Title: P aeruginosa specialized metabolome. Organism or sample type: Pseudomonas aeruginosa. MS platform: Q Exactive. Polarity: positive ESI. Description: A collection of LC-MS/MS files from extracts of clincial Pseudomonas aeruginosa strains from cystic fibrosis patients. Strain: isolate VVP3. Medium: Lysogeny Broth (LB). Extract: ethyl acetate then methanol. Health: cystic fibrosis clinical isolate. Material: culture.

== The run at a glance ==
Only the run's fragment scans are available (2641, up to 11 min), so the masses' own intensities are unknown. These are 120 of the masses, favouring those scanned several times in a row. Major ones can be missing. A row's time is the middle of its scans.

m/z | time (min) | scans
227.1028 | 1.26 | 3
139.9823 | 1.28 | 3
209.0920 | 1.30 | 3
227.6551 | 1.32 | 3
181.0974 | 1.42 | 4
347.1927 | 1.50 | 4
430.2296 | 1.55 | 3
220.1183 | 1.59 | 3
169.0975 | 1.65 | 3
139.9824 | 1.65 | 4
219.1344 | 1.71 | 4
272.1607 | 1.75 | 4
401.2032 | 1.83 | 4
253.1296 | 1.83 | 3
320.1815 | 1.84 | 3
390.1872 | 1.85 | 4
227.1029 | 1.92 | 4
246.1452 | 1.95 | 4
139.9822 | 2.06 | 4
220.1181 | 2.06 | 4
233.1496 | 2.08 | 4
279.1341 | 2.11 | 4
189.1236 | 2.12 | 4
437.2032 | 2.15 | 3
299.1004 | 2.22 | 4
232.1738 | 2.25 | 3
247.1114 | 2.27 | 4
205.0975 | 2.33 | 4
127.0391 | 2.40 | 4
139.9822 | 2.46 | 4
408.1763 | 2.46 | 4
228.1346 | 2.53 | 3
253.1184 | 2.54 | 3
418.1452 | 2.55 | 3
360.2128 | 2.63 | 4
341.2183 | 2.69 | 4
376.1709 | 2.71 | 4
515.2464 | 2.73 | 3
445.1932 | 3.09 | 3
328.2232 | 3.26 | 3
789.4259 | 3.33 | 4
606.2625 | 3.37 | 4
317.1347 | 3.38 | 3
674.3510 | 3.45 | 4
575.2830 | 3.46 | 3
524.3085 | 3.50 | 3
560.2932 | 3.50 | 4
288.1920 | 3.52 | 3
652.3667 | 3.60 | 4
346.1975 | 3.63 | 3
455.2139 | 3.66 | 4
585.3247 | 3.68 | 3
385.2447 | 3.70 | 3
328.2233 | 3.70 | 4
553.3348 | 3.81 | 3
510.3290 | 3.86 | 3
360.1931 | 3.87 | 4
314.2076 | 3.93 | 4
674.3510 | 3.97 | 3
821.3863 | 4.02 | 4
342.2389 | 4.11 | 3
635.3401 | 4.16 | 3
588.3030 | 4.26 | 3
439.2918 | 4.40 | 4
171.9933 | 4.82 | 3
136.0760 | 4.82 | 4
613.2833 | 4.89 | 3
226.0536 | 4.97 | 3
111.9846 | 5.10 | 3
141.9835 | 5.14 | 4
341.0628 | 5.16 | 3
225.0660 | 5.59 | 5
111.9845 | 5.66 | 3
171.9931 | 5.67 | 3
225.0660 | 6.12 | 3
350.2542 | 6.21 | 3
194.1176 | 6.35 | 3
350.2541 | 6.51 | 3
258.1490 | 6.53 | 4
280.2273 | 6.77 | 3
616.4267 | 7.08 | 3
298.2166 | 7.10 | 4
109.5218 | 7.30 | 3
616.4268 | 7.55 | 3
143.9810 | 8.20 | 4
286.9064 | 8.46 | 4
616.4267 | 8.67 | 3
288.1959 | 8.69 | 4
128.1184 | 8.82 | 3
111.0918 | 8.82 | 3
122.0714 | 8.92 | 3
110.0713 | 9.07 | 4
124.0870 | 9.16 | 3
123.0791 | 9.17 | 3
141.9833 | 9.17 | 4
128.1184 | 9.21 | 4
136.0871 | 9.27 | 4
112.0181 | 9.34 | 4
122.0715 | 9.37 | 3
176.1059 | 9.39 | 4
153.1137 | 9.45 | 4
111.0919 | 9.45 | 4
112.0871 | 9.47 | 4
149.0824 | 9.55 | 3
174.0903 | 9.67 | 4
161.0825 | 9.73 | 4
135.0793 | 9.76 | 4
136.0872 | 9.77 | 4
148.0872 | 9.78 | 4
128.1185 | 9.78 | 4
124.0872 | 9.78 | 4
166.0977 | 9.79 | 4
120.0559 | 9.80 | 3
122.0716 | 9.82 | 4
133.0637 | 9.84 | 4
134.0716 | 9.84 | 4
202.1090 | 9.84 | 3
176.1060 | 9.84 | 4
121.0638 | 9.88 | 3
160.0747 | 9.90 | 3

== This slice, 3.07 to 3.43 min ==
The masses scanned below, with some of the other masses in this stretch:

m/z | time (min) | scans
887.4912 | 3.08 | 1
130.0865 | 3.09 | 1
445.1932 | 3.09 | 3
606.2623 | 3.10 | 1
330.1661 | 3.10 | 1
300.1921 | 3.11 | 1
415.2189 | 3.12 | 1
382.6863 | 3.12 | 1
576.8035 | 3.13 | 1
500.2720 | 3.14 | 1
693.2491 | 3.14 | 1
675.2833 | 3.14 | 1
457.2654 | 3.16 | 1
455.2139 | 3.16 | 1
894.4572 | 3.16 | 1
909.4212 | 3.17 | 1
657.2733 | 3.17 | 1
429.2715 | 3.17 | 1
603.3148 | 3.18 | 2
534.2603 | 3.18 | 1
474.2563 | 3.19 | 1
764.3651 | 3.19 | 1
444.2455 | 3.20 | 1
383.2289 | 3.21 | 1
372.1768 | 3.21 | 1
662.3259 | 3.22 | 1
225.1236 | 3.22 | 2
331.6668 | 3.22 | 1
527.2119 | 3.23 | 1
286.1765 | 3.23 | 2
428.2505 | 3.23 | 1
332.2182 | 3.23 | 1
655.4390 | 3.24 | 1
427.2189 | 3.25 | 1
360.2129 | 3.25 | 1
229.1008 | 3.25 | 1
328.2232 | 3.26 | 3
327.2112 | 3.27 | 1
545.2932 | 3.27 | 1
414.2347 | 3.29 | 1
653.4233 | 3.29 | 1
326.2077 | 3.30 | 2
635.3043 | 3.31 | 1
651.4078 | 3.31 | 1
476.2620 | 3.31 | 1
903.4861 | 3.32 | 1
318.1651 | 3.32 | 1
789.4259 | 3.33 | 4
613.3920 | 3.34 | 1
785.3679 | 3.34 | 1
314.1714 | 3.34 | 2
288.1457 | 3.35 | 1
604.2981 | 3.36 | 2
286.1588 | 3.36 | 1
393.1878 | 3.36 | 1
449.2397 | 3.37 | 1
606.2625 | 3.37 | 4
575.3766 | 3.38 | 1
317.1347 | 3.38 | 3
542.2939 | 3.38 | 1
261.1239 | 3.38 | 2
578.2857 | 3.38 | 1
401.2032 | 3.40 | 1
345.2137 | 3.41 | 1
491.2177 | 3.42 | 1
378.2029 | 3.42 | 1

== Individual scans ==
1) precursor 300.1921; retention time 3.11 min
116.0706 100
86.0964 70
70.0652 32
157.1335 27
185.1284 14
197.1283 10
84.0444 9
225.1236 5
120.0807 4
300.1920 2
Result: Ion C14H26N3O4+, likely [M+H]+ of C14H25N3O4; structure open. Class: Carboxylic acids and derivatives.
Candidates for C14H25N3O4 [M+H]+, with the chance of each: Ala-Ile-Pro, CCC(C)C(NC(=O)C(C)N)C(=O)N1CCCC1C(=O)O (11%); Ala-Leu-Pro, CC(C)CC(NC(=O)C(C)N)C(=O)N1CCCC1C(=O)O (9%); none of these (80%)
Peak assignments: 300.1920 = precursor; 225.1236 = C11H17N2O3+; 197.1283 = C10H17N2O2+; 185.1284 = C9H17N2O2+; 157.1335 = C8H17N2O+; 116.0706 = C5H10NO2+; 86.0964 = C5H12N+; 84.0444 = C4H6NO+; 70.0652 = C4H8N+

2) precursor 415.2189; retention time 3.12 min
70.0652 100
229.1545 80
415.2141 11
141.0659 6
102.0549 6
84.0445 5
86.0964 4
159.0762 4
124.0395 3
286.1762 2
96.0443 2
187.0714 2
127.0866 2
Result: Ion C18H31N4O7+, likely [M+H]+ of C18H30N4O7; structure open. Class: Polypeptides.
Candidates for C18H30N4O7 [M+H]+, with the chance of each: CCC(C)C(NC(=O)C1CCCN1C(=O)CNC(=O)C(N)CCC(=O)O)C(=O)O (in silico) (6%); CC(C)CC(NC(=O)C1CCCN1C(=O)CNC(=O)C(N)CCC(=O)O)C(=O)O (in silico) (4%); none of these (90%)
Peak assignments: 415.2141 = precursor; 229.1545 = C11H21N2O3+; 159.0762 = C6H11N2O3+; 141.0659 = C6H9N2O2+; 102.0549 = C4H8NO2+; 86.0964 = C5H12N+; 84.0445 = C4H6NO+; 70.0652 = C4H8N+

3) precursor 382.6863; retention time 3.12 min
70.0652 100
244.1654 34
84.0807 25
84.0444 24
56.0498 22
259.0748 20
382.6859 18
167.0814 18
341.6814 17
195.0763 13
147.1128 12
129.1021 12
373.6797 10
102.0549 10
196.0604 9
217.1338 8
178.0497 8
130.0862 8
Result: Low-mass fragments fit 167.0814 C8H11N2O2+, 147.1128 C6H15N2O2+, 130.0862 C6H12NO2+, 129.1021 C6H13N2O+, 102.0549 C4H8NO2+, 84.0807 C5H10N+, 84.0444 C4H6NO+, 70.0652 C4H8N+, 56.0498 C3H6N+.

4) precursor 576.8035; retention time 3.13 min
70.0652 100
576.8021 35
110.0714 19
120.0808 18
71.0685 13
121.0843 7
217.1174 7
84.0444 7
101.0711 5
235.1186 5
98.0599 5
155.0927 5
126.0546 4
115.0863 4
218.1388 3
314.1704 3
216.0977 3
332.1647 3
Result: Low-mass fragments fit 120.0808 C8H10N+, 110.0714 C5H8N3+, 101.0711 C4H9N2O+, 84.0444 C4H6NO+, 70.0652 C4H8N+.

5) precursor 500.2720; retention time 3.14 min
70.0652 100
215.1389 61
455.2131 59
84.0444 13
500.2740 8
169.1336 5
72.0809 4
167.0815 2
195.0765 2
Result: Tentative composition C22H38N5O8+. Another ion of the same compound would help confirm this.
Peak assignments: 500.2740 = precursor; 455.2131 = C20H31N4O8+; 215.1389 = C10H19N2O3+; 169.1336 = C9H17N2O+; 84.0444 = C4H6NO+; 70.0652 = C4H8N+

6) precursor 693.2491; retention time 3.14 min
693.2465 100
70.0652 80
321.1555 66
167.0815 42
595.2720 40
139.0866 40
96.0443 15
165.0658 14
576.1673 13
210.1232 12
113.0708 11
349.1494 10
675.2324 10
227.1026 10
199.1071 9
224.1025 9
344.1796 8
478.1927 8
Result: Tentative composition C26H42N6O14P+.
Peak assignments: 693.2465 = precursor; 595.2720 = C26H39N6O10+; 576.1673 = C21H31N5O12P+; 224.1025 = C10H14N3O3+; 210.1232 = C10H16N3O2+; 167.0815 = C8H11N2O2+; 165.0658 = C8H9N2O2+; 139.0866 = C7H11N2O+; 113.0708 = C5H9N2O+; 96.0443 = C5H6NO+; 70.0652 = C4H8N+

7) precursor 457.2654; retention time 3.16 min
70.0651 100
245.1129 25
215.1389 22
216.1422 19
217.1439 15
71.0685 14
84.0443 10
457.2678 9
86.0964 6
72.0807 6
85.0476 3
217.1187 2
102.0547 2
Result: The ion is C21H37N4O7+. Class: Polypeptides.
Peak assignments: 457.2678 = precursor; 245.1129 = C10H17N2O5+; 215.1389 = C10H19N2O3+; 86.0964 = C5H12N+; 84.0443 = C4H6NO+; 72.0807 = C4H10N+; 70.0651 = C4H8N+

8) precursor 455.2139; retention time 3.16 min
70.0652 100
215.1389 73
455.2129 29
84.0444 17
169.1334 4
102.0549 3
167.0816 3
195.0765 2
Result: The ion is C20H31N4O8+.
Peak assignments: 455.2129 = precursor; 215.1389 = C10H19N2O3+; 169.1334 = C9H17N2O+; 84.0444 = C4H6NO+; 70.0652 = C4H8N+

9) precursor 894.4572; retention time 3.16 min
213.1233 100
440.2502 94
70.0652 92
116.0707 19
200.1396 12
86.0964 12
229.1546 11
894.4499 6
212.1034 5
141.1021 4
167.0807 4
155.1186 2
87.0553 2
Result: Low-mass fragments fit 116.0707 C5H10NO2+, 86.0964 C5H12N+, 70.0652 C4H8N+.

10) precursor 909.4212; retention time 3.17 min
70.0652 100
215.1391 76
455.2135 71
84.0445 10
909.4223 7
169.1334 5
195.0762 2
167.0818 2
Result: Ion C40H61N8O16+, likely [2M+H]+ of C20H30N4O8; structure open. Another ion of the same compound would help confirm this.
Peak assignments: 909.4223 = precursor; 215.1391 = C10H19N2O3+; 169.1334 = C9H17N2O+; 84.0445 = C4H6NO+; 70.0652 = C4H8N+

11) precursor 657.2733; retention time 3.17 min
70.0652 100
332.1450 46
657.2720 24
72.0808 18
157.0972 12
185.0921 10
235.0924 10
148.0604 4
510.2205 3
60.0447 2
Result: Tentative composition C27H41N6O13+.
Peak assignments: 657.2720 = precursor; 332.1450 = C13H22N3O7+; 235.0924 = C8H15N2O6+; 185.0921 = C8H13N2O3+; 157.0972 = C7H13N2O2+; 148.0604 = C5H10NO4+; 72.0808 = C4H10N+; 70.0652 = C4H8N+

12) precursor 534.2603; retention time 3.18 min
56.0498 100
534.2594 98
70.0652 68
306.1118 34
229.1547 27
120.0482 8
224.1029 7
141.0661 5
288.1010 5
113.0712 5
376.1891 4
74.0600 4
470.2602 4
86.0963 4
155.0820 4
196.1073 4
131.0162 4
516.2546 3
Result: Ion C22H40N5O8S+, likely [M+H]+ of C22H39N5O8S; structure open. Class: Polypeptides.
Peak assignments: 534.2594 = precursor; 376.1891 = C16H30N3O5S+; 306.1118 = C11H20N3O5S+; 229.1547 = C11H21N2O3+; 224.1029 = C10H14N3O3+; 141.0661 = C6H9N2O2+; 120.0482 = C4H10NOS+; 113.0712 = C5H9N2O+; 74.0600 = C3H8NO+; 70.0652 = C4H8N+; 56.0498 = C3H6N+

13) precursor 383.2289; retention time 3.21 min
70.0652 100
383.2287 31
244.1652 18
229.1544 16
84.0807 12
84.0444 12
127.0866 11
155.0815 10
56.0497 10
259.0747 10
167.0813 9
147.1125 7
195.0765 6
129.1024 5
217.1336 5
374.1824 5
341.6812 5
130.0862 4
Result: Ion C18H31N4O5+, likely [M+H]+ of C18H30N4O5; structure open. Class: Polypeptides.
Peak assignments: 383.2287 = precursor; 244.1652 = C11H22N3O3+; 229.1544 = C11H21N2O3+; 217.1336 = C13H17N2O+; 195.0765 = C9H11N2O3+; 167.0813 = C8H11N2O2+; 155.0815 = C7H11N2O2+; 147.1125 = C6H15N2O2+; 130.0862 = C6H12NO2+; 129.1024 = C6H13N2O+; 127.0866 = C6H11N2O+; 84.0807 = C5H10N+; 84.0444 = C4H6NO+; 70.0652 = C4H8N+; 56.0497 = C3H6N+

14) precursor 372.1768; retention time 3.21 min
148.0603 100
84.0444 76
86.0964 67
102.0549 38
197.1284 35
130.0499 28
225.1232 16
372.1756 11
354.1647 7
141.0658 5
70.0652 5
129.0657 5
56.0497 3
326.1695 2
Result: Ion C16H26N3O7+, likely [M+H]+ of C16H25N3O7; structure open. Class: Polypeptides.
Candidates, with the chance of each: CC(C)CC(NC(=O)C1CCC(=O)N1)C(=O)NC(CCC(=O)O)C(=O)O as [M+H]+ (in silico) (15%); Glu-Leu-Glu, CC(C)CC(NC(=O)C(N)CCC(=O)O)C(=O)NC(CCC(=O)O)C(=O)O as [M+H-H2O]+ (10%); none of these (75%)
Peak assignments: 372.1756 = precursor; 354.1647 = C16H24N3O6+; 225.1232 = C11H17N2O3+; 197.1284 = C10H17N2O2+; 148.0603 = C5H10NO4+; 141.0658 = C6H9N2O2+; 130.0499 = C5H8NO3+; 129.0657 = C5H9N2O2+; 102.0549 = C4H8NO2+; 86.0964 = C5H12N+; 84.0444 = C4H6NO+; 70.0652 = C4H8N+

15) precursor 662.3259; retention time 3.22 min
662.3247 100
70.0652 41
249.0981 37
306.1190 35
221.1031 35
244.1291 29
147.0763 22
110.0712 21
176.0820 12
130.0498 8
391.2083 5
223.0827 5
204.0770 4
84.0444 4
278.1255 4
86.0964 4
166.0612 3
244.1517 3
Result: Ion C29H44N9O9+, likely [M+H]+ of C29H43N9O9; structure open. Class: Polypeptides.
Candidates for C29H43N9O9 [M+H]+, with the chance of each: CCC(C)C(NC(=O)CNC(=O)C(Cc1cnc[nH]1)NC(=O)C1CCC(=O)N1)C(=O)N1CCCC1C(=O)NC(CCC(N)=O)C(=O)O (in silico) (8%); CC(C)CC(NC(=O)CNC(=O)C(Cc1cnc[nH]1)NC(=O)C1CCC(=O)N1)C(=O)N1CCCC1C(=O)NC(CCC(N)=O)C(=O)O (in silico) (3%); none of these (89%)
Peak assignments: 662.3247 = precursor; 278.1255 = C12H16N5O3+; 249.0981 = C11H13N4O3+; 244.1517 = C8H18N7O2+; 244.1291 = C10H18N3O4+; 223.0827 = C9H11N4O3+; 221.1031 = C10H13N4O2+; 204.0770 = C10H10N3O2+; 176.0820 = C9H10N3O+; 166.0612 = C7H8N3O2+; 147.0763 = C5H11N2O3+; 130.0498 = C5H8NO3+; 110.0712 = C5H8N3+; 86.0964 = C5H12N+; 84.0444 = C4H6NO+; 70.0652 = C4H8N+

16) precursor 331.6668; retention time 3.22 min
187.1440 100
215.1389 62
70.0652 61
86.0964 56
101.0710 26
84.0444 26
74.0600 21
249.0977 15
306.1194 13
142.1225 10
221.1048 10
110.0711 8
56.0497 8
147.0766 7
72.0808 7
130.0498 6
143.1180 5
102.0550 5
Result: Low-mass fragments fit 130.0498 C5H8NO3+, 110.0711 C5H8N3+, 102.0550 C4H8NO2+, 101.0710 C4H9N2O+, 86.0964 C5H12N+, 84.0444 C4H6NO+, 74.0600 C3H8NO+, 72.0808 C4H10N+, 70.0652 C4H8N+, 56.0497 C3H6N+.

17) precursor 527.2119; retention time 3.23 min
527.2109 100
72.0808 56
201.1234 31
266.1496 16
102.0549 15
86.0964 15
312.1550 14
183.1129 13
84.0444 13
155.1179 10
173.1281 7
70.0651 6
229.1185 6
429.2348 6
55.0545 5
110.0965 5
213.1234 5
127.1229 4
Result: Ion C19H36N4O11P+, likely [M+H]+ of C19H35N4O11P; structure open.
Peak assignments: 527.2109 = precursor; 429.2348 = C19H33N4O7+; 312.1550 = C14H22N3O5+; 266.1496 = C13H20N3O3+; 229.1185 = C10H17N2O4+; 213.1234 = C10H17N2O3+; 201.1234 = C9H17N2O3+; 183.1129 = C9H15N2O2+; 173.1281 = C8H17N2O2+; 155.1179 = C8H15N2O+; 127.1229 = C7H15N2+; 110.0965 = C7H12N+; 102.0549 = C4H8NO2+; 86.0964 = C5H12N+; 84.0444 = C4H6NO+; 72.0808 = C4H10N+; 70.0651 = C4H8N+; 55.0545 = C4H7+

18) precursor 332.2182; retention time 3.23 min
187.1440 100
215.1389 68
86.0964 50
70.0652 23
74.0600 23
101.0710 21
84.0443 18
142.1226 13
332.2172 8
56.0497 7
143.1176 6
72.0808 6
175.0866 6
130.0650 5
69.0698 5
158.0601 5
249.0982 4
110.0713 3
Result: Ion C15H30N3O5+, likely [M+H]+ of C15H29N3O5; structure open. Class: Carboxylic acids and derivatives.
Candidates for C15H29N3O5 [M+H]+, with the chance of each: Thr-Leu-Val, CC(C)CC(NC(=O)C(N)C(C)O)C(=O)NC(C(=O)O)C(C)C (16%); Thr-Ile-Val, CCC(C)C(NC(=O)C(N)C(C)O)C(=O)NC(C(=O)O)C(C)C (11%); none of these (73%)
Peak assignments: 332.2172 = precursor; 215.1389 = C10H19N2O3+; 187.1440 = C9H19N2O2+; 175.0866 = C10H11N2O+; 158.0601 = C10H8NO+; 143.1176 = C7H15N2O+; 142.1226 = C8H16NO+; 130.0650 = C9H8N+; 101.0710 = C4H9N2O+; 86.0964 = C5H12N+; 84.0443 = C4H6NO+; 74.0600 = C3H8NO+; 72.0808 = C4H10N+; 70.0652 = C4H8N+; 69.0698 = C5H9+; 56.0497 = C3H6N+

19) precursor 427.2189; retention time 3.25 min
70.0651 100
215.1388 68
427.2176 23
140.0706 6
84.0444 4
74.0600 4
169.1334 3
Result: Ion C19H31N4O7+, likely [M+H]+ of C19H30N4O7; structure open.
Peak assignments: 427.2176 = precursor; 215.1388 = C10H19N2O3+; 140.0706 = C7H10NO2+; 70.0651 = C4H8N+

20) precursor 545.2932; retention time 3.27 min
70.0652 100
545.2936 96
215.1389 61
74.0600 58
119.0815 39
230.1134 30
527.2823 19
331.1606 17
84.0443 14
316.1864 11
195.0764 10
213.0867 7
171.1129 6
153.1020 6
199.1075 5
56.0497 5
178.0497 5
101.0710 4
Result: Ion C23H41N6O9+, likely [M+H]+ of C23H40N6O9; structure open. Class: Polypeptides.
Peak assignments: 545.2936 = precursor; 527.2823 = C23H39N6O8+; 331.1606 = C13H23N4O6+; 316.1864 = C14H26N3O5+; 230.1134 = C9H16N3O4+; 215.1389 = C10H19N2O3+; 213.0867 = C9H13N2O4+; 199.1075 = C9H15N2O3+; 195.0764 = C9H11N2O3+; 178.0497 = C9H8NO3+; 171.1129 = C8H15N2O2+; 153.1020 = C8H13N2O+; 119.0815 = C4H11N2O2+; 101.0710 = C4H9N2O+; 84.0443 = C4H6NO+; 74.0600 = C3H8NO+; 70.0652 = C4H8N+; 56.0497 = C3H6N+

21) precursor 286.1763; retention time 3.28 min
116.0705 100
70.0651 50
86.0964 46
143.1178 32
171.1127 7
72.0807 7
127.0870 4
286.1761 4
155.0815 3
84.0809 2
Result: Tentatively Ala-Val-Pro, CC(N)C(=O)NC(C(=O)N1CCCC1C(=O)O)C(C)C or a related isomer (C13H23N3O4, [M+H]+). Class: Carboxylic acids and derivatives.
Peak assignments: 286.1761 = precursor; 171.1127 = C8H15N2O2+; 143.1178 = C7H15N2O+; 127.0870 = C6H11N2O+; 116.0705 = C5H10NO2+; 86.0964 = C5H12N+; 72.0807 = C4H10N+; 70.0651 = C4H8N+

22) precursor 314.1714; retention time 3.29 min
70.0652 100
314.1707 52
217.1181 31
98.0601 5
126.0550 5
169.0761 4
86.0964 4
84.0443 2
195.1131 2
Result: Tentative composition C14H24N3O5+.
Peak assignments: 314.1707 = precursor; 217.1181 = C9H17N2O4+; 169.0761 = C11H9N2+; 126.0550 = C6H8NO2+; 98.0601 = C5H8NO+; 70.0652 = C4H8N+

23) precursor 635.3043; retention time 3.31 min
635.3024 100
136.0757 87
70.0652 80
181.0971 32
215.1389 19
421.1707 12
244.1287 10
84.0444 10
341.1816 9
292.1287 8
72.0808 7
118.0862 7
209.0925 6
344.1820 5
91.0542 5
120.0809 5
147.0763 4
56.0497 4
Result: Ion C29H43N6O10+, likely [M+H]+ of C29H42N6O10; structure open. Class: Carboxylic acids and derivatives.
Candidates for C29H42N6O10 [M+H]+, with the chance of each: CC(C)C(NC(=O)C1CCCN1C(=O)C(CCC(=O)O)NC(=O)C(CCC(N)=O)NC(=O)C(N)Cc1ccc(O)cc1)C(=O)O (in silico) (23%); none of these (77%)
Peak assignments: 635.3024 = precursor; 421.1707 = C19H25N4O7+; 344.1820 = C15H26N3O6+; 292.1287 = C14H18N3O4+; 244.1287 = C10H18N3O4+; 215.1389 = C10H19N2O3+; 209.0925 = C10H13N2O3+; 181.0971 = C9H13N2O2+; 147.0763 = C5H11N2O3+; 136.0757 = C8H10NO+; 120.0809 = C8H10N+; 118.0862 = C5H12NO2+; 91.0542 = C7H7+; 84.0444 = C4H6NO+; 72.0808 = C4H10N+; 70.0652 = C4H8N+; 56.0497 = C3H6N+

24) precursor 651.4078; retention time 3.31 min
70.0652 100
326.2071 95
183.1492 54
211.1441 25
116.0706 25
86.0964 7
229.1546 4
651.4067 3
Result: The ion is C32H55N6O8+.
Peak assignments: 651.4067 = precursor; 326.2071 = C16H28N3O4+; 211.1441 = C11H19N2O2+; 183.1492 = C10H19N2O+; 116.0706 = C5H10NO2+; 86.0964 = C5H12N+; 70.0652 = C4H8N+

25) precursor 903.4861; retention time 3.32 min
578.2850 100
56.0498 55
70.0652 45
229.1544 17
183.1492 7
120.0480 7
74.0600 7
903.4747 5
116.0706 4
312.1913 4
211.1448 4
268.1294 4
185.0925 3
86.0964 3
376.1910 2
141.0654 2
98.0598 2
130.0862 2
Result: Low-mass fragments fit 74.0600 C3H8NO+, 70.0652 C4H8N+, 56.0498 C3H6N+.

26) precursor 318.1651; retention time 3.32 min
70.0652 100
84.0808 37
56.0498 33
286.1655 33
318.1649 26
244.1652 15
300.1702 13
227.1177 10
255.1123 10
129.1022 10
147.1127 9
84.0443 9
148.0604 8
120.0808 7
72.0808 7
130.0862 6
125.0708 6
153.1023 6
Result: Losses from the precursor: C2H2O3 to 244.1652. Low-mass fragments fit 153.1023 C8H13N2O+, 147.1127 C6H15N2O2+, 130.0862 C6H12NO2+, 129.1022 C6H13N2O+, 125.0708 C6H9N2O+, 120.0808 C8H10N+, 84.0808 C5H10N+, 84.0443 C4H6NO+, 72.0808 C4H10N+, 70.0652 C4H8N+, 56.0498 C3H6N+.

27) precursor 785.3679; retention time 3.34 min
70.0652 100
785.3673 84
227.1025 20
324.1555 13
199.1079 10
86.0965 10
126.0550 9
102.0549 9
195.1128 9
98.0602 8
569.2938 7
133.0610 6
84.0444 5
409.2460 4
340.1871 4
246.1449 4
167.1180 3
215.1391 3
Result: Ion C33H53N8O14+, likely [M+H]+ of C33H52N8O14; structure open. Class: Polypeptides.
Candidates for C33H52N8O14 [M+H]+, with the chance of each: CC(C)CC(NC(=O)C(CCC(=O)O)NC(=O)C1CCCN1C(=O)C1CCCN1C(=O)C(CO)NC(=O)C(N)CCC(=O)O)C(=O)NC(CC(N)=O)C(=O)O (in silico) (10%); CCC(C)C(NC(=O)C(CCC(=O)O)NC(=O)C1CCCN1C(=O)C1CCCN1C(=O)C(CO)NC(=O)C(N)CCC(=O)O)C(=O)NC(CC(N)=O)C(=O)O (in silico) (4%); none of these (86%)
Peak assignments: 785.3673 = precursor; 227.1025 = C10H15N2O4+; 199.1079 = C9H15N2O3+; 195.1128 = C10H15N2O2+; 133.0610 = C4H9N2O3+; 126.0550 = C6H8NO2+; 102.0549 = C4H8NO2+; 98.0602 = C5H8NO+; 86.0965 = C5H12N+; 84.0444 = C4H6NO+; 70.0652 = C4H8N+

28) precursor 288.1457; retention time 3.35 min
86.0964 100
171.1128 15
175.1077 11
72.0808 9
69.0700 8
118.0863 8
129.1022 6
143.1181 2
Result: Ranked ion formulas (unconfirmed): C14H18N5O2+ 0.53. Top candidate: [M+H]+ of C14H17N5O2. If C14H18N5O2+: fragment formulas: 171.1128 C8H15N2O2+, 129.1022 C6H13N2O+, 118.0863 C5H12NO2+, 86.0964 C5H12N+, 72.0808 C4H10N+, 69.0700 C5H9+.

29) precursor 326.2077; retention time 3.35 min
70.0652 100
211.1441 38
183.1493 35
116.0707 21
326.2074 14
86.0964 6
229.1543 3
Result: The ion is C16H28N3O4+. Class: Carboxylic acids and derivatives.
Peak assignments: 326.2074 = precursor; 211.1441 = C11H19N2O2+; 183.1493 = C10H19N2O+; 116.0707 = C5H10NO2+; 86.0964 = C5H12N+; 70.0652 = C4H8N+

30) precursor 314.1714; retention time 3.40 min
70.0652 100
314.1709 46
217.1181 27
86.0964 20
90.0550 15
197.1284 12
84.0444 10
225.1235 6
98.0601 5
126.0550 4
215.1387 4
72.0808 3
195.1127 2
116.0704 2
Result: Tentative composition C14H24N3O5+. Possibly formed in the source.
Peak assignments: 314.1709 = precursor; 225.1235 = C11H17N2O3+; 217.1181 = C9H17N2O4+; 197.1284 = C10H17N2O2+; 126.0550 = C6H8NO2+; 98.0601 = C5H8NO+; 90.0550 = C3H8NO2+; 86.0964 = C5H12N+; 84.0444 = C4H6NO+; 70.0652 = C4H8N+

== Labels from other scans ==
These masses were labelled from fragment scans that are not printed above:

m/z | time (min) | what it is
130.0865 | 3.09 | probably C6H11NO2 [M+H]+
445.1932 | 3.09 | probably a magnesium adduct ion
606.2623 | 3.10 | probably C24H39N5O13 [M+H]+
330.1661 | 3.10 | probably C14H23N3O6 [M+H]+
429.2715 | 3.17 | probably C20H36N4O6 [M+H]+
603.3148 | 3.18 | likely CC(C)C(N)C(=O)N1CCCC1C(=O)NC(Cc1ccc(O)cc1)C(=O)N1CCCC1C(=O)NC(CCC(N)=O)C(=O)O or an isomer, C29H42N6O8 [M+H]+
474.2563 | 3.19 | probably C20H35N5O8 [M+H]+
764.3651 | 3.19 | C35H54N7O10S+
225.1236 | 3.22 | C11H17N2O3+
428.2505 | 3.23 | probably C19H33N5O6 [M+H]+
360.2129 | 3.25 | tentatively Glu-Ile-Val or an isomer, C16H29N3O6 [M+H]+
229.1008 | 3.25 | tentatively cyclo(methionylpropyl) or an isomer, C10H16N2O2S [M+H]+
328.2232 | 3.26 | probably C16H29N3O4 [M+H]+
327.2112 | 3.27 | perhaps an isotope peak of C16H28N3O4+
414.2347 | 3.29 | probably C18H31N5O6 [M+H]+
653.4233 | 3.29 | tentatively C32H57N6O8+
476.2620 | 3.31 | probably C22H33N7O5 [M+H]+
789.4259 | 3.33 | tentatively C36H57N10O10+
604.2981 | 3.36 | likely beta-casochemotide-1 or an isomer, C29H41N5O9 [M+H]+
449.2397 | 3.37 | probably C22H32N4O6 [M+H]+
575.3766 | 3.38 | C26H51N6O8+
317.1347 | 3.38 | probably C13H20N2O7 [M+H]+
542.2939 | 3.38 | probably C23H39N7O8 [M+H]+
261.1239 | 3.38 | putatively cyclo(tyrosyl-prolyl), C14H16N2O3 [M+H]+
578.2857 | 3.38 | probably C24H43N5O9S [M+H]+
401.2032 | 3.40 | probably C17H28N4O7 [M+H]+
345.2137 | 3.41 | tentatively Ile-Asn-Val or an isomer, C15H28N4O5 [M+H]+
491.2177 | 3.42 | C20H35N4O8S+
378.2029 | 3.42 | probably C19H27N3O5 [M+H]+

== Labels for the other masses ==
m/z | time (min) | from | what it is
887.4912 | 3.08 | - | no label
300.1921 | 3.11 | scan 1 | probably C14H25N3O4 [M+H]+
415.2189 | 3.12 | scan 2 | probably C18H30N4O7 [M+H]+
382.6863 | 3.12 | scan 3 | no label
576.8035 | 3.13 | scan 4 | no label
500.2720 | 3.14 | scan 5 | tentatively C22H38N5O8+
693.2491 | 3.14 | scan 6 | tentatively C26H42N6O14P+
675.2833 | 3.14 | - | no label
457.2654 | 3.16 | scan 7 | C21H37N4O7+
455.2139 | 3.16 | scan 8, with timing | probably [M+H]+ of the molecule that gives 909.4212 (C20H30N4O8)
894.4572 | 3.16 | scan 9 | no label
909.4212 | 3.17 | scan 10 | probably C20H30N4O8 [2M+H]+
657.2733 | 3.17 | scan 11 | tentatively C27H41N6O13+
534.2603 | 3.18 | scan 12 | probably C22H39N5O8S [M+H]+
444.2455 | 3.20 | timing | probably [M+NH4]+ of the molecule that gives 427.2189 (C19H30N4O7)
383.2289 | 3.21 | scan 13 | probably C18H30N4O5 [M+H]+
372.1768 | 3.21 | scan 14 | probably C16H25N3O7 [M+H]+
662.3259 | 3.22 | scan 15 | probably C29H43N9O9 [M+H]+
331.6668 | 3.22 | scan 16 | no label
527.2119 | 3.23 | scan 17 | probably C19H35N4O11P [M+H]+
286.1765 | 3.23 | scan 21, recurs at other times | tentatively Ala-Val-Pro or an isomer, C13H23N3O4 [M+H]+ (perhaps background, or a peak's tail)
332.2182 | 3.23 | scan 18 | probably C15H29N3O5 [M+H]+
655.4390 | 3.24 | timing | probably [2M+H]+ of the molecule that gives 328.2232 (C16H29N3O4)
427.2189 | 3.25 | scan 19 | probably C19H30N4O7 [M+H]+
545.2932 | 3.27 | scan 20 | probably C23H40N6O9 [M+H]+
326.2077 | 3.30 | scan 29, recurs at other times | C16H28N3O4+ (perhaps background, or a peak's tail)
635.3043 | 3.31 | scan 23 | probably C29H42N6O10 [M+H]+
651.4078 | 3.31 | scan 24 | C32H55N6O8+
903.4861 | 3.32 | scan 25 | no label
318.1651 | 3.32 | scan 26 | no label
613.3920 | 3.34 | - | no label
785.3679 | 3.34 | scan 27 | probably C33H52N8O14 [M+H]+
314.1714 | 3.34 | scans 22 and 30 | tentatively C14H24N3O5+
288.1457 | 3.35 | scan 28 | no label
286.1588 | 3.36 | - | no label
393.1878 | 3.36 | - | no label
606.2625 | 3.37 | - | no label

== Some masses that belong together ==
- At 3.17 min, 2 masses probably come from one molecule, C20H30N4O8: 909.4212 [2M+H]+ and 455.2139 [M+H]+.
- At 3.25 min, 2 masses probably come from one molecule, C19H30N4O7: 427.2189 [M+H]+ and 444.2455 [M+NH4]+.
- At 3.26 min, 2 masses probably come from one molecule, C16H29N3O4: 328.2232 [M+H]+ and 655.4390 [2M+H]+.